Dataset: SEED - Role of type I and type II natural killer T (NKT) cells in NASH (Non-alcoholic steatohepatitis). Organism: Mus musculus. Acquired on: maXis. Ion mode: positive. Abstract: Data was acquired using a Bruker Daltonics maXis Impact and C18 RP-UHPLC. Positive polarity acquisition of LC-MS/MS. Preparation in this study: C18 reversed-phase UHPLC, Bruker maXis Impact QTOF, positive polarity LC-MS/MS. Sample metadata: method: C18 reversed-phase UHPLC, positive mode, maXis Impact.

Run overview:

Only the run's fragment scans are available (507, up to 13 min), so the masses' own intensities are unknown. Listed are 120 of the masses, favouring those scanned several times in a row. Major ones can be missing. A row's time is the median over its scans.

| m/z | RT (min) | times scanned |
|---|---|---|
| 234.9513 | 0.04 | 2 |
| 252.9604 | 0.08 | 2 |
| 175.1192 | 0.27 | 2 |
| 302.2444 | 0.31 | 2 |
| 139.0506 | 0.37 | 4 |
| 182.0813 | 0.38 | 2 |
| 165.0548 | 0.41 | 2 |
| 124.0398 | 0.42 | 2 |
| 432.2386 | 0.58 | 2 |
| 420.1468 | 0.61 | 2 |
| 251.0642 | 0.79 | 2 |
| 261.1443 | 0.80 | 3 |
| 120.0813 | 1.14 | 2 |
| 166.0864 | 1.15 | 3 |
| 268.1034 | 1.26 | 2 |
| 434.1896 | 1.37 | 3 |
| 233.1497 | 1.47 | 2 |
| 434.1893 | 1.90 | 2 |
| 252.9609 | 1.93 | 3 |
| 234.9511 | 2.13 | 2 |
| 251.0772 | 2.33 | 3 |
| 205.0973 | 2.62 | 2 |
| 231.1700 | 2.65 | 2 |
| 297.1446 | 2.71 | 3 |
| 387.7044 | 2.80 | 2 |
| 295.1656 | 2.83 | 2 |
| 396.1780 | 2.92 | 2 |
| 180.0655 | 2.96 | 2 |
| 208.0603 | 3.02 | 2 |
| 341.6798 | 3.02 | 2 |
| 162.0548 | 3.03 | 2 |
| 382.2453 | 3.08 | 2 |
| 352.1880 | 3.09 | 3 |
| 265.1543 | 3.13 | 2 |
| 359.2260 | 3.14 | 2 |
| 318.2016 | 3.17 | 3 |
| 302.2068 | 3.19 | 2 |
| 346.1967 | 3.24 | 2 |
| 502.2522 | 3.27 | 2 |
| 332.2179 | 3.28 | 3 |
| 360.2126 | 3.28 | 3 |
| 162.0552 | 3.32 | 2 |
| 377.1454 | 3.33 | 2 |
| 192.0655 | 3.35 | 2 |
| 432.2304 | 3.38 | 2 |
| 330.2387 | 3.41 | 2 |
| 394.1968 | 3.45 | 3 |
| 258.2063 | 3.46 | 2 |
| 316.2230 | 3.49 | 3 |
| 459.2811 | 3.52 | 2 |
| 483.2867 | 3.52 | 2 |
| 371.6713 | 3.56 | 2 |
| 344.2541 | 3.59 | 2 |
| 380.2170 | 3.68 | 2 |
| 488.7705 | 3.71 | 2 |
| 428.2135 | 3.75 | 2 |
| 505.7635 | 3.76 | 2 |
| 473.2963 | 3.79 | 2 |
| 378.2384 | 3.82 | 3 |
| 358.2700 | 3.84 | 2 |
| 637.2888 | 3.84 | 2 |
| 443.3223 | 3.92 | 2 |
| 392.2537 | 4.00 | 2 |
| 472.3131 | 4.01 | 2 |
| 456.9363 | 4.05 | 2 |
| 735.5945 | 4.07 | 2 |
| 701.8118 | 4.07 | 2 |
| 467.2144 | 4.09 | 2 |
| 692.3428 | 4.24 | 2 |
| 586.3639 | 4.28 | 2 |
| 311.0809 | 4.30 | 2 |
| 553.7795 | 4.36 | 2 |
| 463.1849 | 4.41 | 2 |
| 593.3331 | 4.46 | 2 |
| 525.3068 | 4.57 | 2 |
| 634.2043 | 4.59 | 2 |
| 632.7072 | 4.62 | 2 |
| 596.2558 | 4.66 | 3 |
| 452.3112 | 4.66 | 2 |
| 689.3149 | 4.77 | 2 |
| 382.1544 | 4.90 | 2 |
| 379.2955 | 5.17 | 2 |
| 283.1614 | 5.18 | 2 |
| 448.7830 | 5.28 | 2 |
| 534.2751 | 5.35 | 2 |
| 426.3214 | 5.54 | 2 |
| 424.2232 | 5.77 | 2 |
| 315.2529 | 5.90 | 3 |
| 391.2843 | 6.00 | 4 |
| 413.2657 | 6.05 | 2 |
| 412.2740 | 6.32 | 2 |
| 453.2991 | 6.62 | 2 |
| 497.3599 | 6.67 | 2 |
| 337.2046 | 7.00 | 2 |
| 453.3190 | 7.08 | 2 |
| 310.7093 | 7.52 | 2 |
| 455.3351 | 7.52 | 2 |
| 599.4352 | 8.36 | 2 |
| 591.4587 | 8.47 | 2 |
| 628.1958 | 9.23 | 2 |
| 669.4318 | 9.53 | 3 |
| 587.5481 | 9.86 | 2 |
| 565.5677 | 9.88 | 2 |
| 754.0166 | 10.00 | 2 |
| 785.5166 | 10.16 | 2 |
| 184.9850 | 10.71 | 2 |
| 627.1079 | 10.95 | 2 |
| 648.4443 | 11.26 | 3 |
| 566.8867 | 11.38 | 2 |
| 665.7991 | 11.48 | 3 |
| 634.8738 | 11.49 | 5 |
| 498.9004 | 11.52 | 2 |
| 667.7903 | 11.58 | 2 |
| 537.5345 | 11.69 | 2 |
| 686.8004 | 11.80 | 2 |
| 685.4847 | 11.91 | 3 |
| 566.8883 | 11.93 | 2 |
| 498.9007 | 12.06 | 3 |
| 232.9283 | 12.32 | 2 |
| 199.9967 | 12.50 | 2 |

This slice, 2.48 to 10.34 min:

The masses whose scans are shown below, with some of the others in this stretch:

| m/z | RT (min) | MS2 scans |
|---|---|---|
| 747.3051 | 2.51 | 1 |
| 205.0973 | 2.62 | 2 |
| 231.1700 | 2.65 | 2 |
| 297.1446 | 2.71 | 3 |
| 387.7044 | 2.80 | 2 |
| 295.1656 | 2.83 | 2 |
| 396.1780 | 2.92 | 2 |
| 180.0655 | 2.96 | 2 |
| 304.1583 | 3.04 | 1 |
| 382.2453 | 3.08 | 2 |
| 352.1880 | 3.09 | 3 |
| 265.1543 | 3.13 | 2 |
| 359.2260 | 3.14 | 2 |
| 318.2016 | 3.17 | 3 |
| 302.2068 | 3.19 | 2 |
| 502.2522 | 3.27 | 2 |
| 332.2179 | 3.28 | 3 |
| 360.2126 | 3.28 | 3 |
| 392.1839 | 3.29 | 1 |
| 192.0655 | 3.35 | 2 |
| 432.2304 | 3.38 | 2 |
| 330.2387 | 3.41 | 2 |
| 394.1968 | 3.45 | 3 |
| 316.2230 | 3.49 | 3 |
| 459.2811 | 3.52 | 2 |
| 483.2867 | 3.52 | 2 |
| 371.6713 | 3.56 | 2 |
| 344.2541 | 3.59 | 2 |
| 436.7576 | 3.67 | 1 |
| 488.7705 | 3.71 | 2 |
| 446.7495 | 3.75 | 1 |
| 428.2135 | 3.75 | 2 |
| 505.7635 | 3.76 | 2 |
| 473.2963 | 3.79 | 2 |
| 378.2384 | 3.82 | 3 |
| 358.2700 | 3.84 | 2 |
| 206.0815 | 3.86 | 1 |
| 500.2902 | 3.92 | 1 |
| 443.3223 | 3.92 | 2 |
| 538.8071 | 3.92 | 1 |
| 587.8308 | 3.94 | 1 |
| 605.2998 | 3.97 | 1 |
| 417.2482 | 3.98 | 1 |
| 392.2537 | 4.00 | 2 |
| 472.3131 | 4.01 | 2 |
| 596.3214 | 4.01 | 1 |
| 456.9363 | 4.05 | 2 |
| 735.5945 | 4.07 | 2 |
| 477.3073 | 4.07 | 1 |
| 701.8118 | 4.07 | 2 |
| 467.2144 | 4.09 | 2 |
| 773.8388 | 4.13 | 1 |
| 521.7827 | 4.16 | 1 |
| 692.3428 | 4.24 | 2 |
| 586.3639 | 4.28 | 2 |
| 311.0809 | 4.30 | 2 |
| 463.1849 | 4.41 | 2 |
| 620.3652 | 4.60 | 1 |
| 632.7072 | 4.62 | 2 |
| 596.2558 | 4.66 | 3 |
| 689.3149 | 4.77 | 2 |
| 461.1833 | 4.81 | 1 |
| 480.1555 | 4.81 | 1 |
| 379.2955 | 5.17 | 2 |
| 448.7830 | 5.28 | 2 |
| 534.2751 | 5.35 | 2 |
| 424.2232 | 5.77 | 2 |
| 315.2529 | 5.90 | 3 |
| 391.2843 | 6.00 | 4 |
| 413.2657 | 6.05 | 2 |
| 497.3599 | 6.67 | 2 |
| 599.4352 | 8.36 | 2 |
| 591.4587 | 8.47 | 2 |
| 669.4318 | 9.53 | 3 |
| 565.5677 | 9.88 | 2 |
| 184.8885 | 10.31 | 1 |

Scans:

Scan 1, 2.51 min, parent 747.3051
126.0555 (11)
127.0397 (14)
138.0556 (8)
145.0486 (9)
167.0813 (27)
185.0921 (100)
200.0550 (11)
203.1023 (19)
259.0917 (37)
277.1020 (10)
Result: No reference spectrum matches. No formula scored well. By mass alone: 138.0556 C7H8NO2+, 127.0397 C6H7O3+, 126.0555 C6H8NO2+.

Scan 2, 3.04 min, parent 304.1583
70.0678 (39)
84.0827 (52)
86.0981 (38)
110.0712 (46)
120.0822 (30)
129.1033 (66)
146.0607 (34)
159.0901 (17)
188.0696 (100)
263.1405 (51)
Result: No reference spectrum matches. No formula scored well. By mass alone: 110.0712 C5H8N3+. Possible markers: 110.0712 (histidine immonium).

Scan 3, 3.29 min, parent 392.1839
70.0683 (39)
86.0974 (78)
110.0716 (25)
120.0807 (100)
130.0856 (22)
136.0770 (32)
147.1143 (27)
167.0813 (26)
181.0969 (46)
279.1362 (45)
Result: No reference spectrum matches. No formula scored well. By mass alone: 110.0716 C5H8N3+. Possible markers: 110.0716 (histidine immonium).

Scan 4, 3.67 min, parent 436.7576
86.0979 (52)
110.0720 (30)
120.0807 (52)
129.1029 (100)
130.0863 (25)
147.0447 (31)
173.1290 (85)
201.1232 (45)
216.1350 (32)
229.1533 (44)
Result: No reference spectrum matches. No formula scored well. By mass alone: 173.1290 C8H17N2O2+, 130.0863 C6H12NO2+, 129.1029 C6H13N2O+.

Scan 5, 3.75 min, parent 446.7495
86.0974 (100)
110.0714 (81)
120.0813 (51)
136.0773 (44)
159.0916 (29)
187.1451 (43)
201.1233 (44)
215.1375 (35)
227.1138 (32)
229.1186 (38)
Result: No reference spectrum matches. No formula scored well. By mass alone: 159.0916 C10H11N2+, 110.0714 C5H8N3+. Possible markers: 159.0916 (tryptophan immonium), 110.0714 (histidine immonium).

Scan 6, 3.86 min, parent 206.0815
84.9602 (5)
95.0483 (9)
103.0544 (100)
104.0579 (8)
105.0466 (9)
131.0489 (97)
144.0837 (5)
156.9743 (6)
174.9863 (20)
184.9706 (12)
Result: The ion is C11H12NO3+. Confidence 0.95. Likely class: Indoles and derivatives. A better scan would help confirm this.

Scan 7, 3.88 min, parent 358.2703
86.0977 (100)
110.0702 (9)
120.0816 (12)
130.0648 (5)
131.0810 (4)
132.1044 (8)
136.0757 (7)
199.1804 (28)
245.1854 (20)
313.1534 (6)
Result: The ion is C18H36N3O4+. A better scan would help confirm this.

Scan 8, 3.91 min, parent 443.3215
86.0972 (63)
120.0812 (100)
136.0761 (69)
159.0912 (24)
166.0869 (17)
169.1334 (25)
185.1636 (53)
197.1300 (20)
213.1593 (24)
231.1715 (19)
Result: Tentative composition C22H43N4O5+. Confidence 0.69.

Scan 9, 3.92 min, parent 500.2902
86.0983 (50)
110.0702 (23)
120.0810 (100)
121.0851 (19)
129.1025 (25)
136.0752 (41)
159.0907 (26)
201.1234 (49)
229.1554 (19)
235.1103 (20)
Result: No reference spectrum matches. No formula scored well. By mass alone: 129.1025 C6H13N2O+.

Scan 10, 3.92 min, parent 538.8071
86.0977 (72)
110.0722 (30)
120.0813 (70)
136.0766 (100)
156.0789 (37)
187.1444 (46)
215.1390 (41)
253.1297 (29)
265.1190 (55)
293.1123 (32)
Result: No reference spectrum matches. No formula scored well.

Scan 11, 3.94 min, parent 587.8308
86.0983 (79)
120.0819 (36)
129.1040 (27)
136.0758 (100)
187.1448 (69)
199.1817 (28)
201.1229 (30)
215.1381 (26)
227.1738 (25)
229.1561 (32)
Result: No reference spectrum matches. No formula scored well. By mass alone: 136.0758 C8H10NO+. Possible markers: 136.0758 (tyrosine immonium).

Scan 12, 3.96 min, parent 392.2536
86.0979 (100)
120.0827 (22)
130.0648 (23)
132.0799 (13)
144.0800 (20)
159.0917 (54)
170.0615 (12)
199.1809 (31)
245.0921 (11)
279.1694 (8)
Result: Likely formula C21H33N3O4 ([M+H]+, ion C21H34N3O4+).

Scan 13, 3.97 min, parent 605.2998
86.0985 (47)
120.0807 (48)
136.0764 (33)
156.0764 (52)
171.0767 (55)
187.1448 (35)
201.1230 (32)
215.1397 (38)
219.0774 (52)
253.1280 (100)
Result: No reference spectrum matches. No formula scored well. By mass alone: 171.0767 C7H11N2O3+, 156.0764 C6H10N3O2+, 136.0764 C8H10NO+. Possible markers: 136.0764 (tyrosine immonium).

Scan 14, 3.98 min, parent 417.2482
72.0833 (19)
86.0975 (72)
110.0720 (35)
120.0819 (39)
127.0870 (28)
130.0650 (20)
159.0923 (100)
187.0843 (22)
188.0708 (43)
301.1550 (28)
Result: [M+H]+ of C22H32N4O4; a weak lead is CC(C)CC(NC(=O)C(N)C(C)C)C(=O)NC(Cc1c[nH]c2ccccc12)C(=O)O or something close to it. Confidence 0.52.
Chance of each structure for C22H32N4O4 [M+H]+:
  20% CC(C)CC(NC(=O)C(N)C(C)C)C(=O)NC(Cc1c[nH]c2ccccc12)C(=O)O
  7% CC(C)CC(N)C(=O)NC(C(=O)NC(Cc1c[nH]c2ccccc12)C(=O)O)C(C)C
  73% something else

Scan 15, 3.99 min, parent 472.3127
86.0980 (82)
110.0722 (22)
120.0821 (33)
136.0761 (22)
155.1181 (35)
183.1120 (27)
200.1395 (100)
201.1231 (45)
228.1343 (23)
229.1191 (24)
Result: Likely formula C22H41N5O6 ([M+H]+, ion C22H42N5O6+). Confidence 0.77.

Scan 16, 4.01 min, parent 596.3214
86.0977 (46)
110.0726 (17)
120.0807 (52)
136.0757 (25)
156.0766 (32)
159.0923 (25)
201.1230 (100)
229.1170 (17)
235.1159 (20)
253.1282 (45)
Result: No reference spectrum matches. No formula scored well. By mass alone: 159.0923 C10H11N2+, 156.0766 C6H10N3O2+. Possible markers: 159.0923 (tryptophan immonium).

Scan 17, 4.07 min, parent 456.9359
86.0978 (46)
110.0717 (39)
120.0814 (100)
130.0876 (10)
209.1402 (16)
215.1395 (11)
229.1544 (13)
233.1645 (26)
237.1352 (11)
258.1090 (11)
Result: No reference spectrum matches. No formula scored well.

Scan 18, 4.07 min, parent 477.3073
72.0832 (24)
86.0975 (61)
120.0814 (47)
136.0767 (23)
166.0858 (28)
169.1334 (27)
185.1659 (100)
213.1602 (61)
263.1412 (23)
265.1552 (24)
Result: Likely formula C25H40N4O5 ([M+H]+, ion C25H41N4O5+). Confidence 0.90. Likely class: Polypeptides.
Chance of each structure for C25H40N4O5 [M+H]+:
  10% CC(C)CC(N)C(=O)NC(C(=O)NC(C(=O)NC(Cc1ccccc1)C(=O)O)C(C)C)C(C)C (in silico)
  4% CCC(C)C(N)C(=O)NC(C(=O)NC(C(=O)NC(Cc1ccccc1)C(=O)O)C(C)C)C(C)C (in silico)
  3% CC(C)CC(NC(=O)C(N)C(C)C)C(=O)NC(C(=O)NC(Cc1ccccc1)C(=O)O)C(C)C (in silico)
  83% something else

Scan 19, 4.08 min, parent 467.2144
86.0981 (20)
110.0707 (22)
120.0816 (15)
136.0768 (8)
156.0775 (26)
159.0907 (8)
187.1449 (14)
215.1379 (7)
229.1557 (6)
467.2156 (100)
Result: [M+Na]+ of C24H32N2O6; best candidate, uncertain: JBIR-94, COc1cc(CCC(=O)NCCCCNC(=O)CCc2ccc(O)c(OC)c2)ccc1O. Confidence 0.57. Likely class: Phenols. Another ion of the same compound would help confirm this.

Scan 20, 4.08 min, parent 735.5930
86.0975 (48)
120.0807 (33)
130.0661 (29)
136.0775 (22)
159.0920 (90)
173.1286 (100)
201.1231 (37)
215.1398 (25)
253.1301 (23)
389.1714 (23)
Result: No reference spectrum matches. No formula scored well. By mass alone: 159.0920 C10H11N2+, 130.0661 C9H8N+. Possible markers: 159.0920 (tryptophan immonium), 130.0661 (indole methylene).

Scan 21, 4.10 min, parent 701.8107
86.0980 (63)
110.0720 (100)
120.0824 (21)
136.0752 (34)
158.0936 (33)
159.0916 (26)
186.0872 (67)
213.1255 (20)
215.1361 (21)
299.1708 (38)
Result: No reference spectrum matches. No formula scored well. By mass alone: 159.0916 C10H11N2+. Possible markers: 159.0916 (tryptophan immonium).

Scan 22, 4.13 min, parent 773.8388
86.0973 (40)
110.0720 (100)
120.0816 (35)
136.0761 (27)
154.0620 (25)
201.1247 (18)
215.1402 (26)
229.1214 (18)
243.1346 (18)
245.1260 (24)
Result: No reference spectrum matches. No formula scored well. By mass alone: 136.0761 C8H10NO+. Possible markers: 136.0761 (tyrosine immonium).

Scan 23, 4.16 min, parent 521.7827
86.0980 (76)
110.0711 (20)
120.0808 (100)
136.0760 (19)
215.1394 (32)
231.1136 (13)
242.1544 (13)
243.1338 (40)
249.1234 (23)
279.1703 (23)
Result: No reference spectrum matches. No formula scored well. By mass alone: 136.0760 C8H10NO+, 110.0711 C5H8N3+. Possible markers: 136.0760 (tyrosine immonium), 110.0711 (histidine immonium).

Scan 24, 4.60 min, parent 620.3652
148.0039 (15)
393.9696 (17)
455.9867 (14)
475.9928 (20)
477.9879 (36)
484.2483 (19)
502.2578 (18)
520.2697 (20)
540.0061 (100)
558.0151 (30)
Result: Likely formula C31H49N5O8 ([M+H]+, ion C31H50N5O8+). Some main peaks are unassigned, so the spectrum may be mixed.

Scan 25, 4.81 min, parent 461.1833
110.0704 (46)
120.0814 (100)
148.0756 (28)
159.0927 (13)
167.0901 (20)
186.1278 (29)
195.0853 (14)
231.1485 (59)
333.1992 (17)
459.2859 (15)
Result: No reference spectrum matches. No formula scored well.

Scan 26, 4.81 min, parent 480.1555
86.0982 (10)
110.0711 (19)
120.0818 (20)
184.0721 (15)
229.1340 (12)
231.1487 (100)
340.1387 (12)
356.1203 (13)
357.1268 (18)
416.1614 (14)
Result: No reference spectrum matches. No formula scored well. By mass alone: 110.0711 C5H8N3+. Possible markers: 110.0711 (histidine immonium).

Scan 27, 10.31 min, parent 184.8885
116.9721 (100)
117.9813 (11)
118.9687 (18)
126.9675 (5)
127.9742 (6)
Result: Likely inorganic or metal-containing ion. Confidence 0.80.

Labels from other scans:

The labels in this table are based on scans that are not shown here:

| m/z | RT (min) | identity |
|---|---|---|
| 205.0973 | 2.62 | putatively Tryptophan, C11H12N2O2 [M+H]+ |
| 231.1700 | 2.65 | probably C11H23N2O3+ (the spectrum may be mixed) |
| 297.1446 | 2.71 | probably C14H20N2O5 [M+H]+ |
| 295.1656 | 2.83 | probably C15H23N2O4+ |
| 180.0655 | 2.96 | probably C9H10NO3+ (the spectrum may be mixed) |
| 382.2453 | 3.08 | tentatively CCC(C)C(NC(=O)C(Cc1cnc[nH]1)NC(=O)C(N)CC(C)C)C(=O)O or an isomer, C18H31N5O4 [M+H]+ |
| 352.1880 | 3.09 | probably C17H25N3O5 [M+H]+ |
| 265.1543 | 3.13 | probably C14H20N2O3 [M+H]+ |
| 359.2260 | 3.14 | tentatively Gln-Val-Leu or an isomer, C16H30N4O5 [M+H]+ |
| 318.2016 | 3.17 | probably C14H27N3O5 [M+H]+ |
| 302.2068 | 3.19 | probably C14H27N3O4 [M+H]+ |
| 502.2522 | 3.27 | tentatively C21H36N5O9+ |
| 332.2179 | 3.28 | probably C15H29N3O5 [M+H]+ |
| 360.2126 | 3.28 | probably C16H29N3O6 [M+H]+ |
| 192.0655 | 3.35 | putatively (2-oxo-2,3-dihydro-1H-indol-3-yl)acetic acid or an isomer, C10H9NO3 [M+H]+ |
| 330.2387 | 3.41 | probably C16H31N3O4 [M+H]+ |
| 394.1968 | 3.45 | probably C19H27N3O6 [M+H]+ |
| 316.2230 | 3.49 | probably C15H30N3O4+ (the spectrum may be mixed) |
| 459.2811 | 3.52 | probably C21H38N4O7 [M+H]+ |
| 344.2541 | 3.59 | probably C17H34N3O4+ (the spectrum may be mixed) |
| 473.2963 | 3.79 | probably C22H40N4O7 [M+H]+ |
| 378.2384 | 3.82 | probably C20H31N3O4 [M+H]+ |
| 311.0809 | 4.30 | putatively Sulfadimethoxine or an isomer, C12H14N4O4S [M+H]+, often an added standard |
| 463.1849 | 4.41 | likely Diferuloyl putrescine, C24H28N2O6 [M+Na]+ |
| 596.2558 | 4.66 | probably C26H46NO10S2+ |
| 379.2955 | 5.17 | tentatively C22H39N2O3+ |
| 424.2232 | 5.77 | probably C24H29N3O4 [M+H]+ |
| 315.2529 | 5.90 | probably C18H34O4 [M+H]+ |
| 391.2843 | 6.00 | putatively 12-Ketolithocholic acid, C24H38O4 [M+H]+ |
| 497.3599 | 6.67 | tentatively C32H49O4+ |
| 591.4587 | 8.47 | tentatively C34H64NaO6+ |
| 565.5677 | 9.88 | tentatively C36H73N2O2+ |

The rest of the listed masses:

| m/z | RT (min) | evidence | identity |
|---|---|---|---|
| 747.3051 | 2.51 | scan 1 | unassigned |
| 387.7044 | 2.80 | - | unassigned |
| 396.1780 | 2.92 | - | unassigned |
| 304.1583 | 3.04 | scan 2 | unassigned |
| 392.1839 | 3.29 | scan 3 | unassigned |
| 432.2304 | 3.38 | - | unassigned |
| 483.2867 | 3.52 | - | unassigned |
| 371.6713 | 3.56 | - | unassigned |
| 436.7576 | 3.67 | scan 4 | unassigned |
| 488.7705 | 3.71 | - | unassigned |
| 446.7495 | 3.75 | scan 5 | unassigned |
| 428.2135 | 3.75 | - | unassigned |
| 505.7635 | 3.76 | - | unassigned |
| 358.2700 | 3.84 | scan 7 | probably C18H36N3O4+ |
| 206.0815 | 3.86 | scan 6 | probably C11H12NO3+ |
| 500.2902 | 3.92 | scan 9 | unassigned |
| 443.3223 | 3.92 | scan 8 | tentatively C22H43N4O5+ |
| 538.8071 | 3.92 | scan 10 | unassigned |
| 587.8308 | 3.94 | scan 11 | unassigned |
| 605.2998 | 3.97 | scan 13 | unassigned |
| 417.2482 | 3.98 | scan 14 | tentatively CC(C)CC(NC(=O)C(N)C(C)C)C(=O)NC(Cc1c[nH]c2ccccc12)C(=O)O or an isomer, C22H32N4O4 [M+H]+ |
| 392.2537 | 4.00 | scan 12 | probably C21H33N3O4 [M+H]+ |
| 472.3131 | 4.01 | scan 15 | probably C22H41N5O6 [M+H]+ |
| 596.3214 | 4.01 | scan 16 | unassigned |
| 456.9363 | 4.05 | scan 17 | unassigned |
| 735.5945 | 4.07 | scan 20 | unassigned |
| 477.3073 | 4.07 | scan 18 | probably C25H40N4O5 [M+H]+ |
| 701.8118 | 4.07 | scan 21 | unassigned |
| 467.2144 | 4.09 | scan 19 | tentatively JBIR-94, C24H32N2O6 [M+Na]+ |
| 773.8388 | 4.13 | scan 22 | unassigned |
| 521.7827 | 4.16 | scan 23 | unassigned |
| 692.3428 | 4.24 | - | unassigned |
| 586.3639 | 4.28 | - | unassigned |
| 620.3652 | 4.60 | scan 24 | probably C31H49N5O8 [M+H]+ (the spectrum may be mixed) |
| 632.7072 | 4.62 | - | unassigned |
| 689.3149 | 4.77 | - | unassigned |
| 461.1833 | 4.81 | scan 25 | unassigned |
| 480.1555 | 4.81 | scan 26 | unassigned |
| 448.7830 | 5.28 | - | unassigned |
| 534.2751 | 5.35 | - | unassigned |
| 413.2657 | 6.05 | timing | probably [M+Na]+ of the molecule that gives 391.2843 (putatively 12-Ketolithocholic acid) |
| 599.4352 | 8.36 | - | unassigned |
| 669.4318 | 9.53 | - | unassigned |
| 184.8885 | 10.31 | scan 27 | probably an inorganic or metal-containing ion |

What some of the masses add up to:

- At 6.00 min, 2 masses probably come from one molecule, putatively 12-Ketolithocholic acid (C24H38O4): 391.2843 [M+H]+ and 413.2657 [M+Na]+.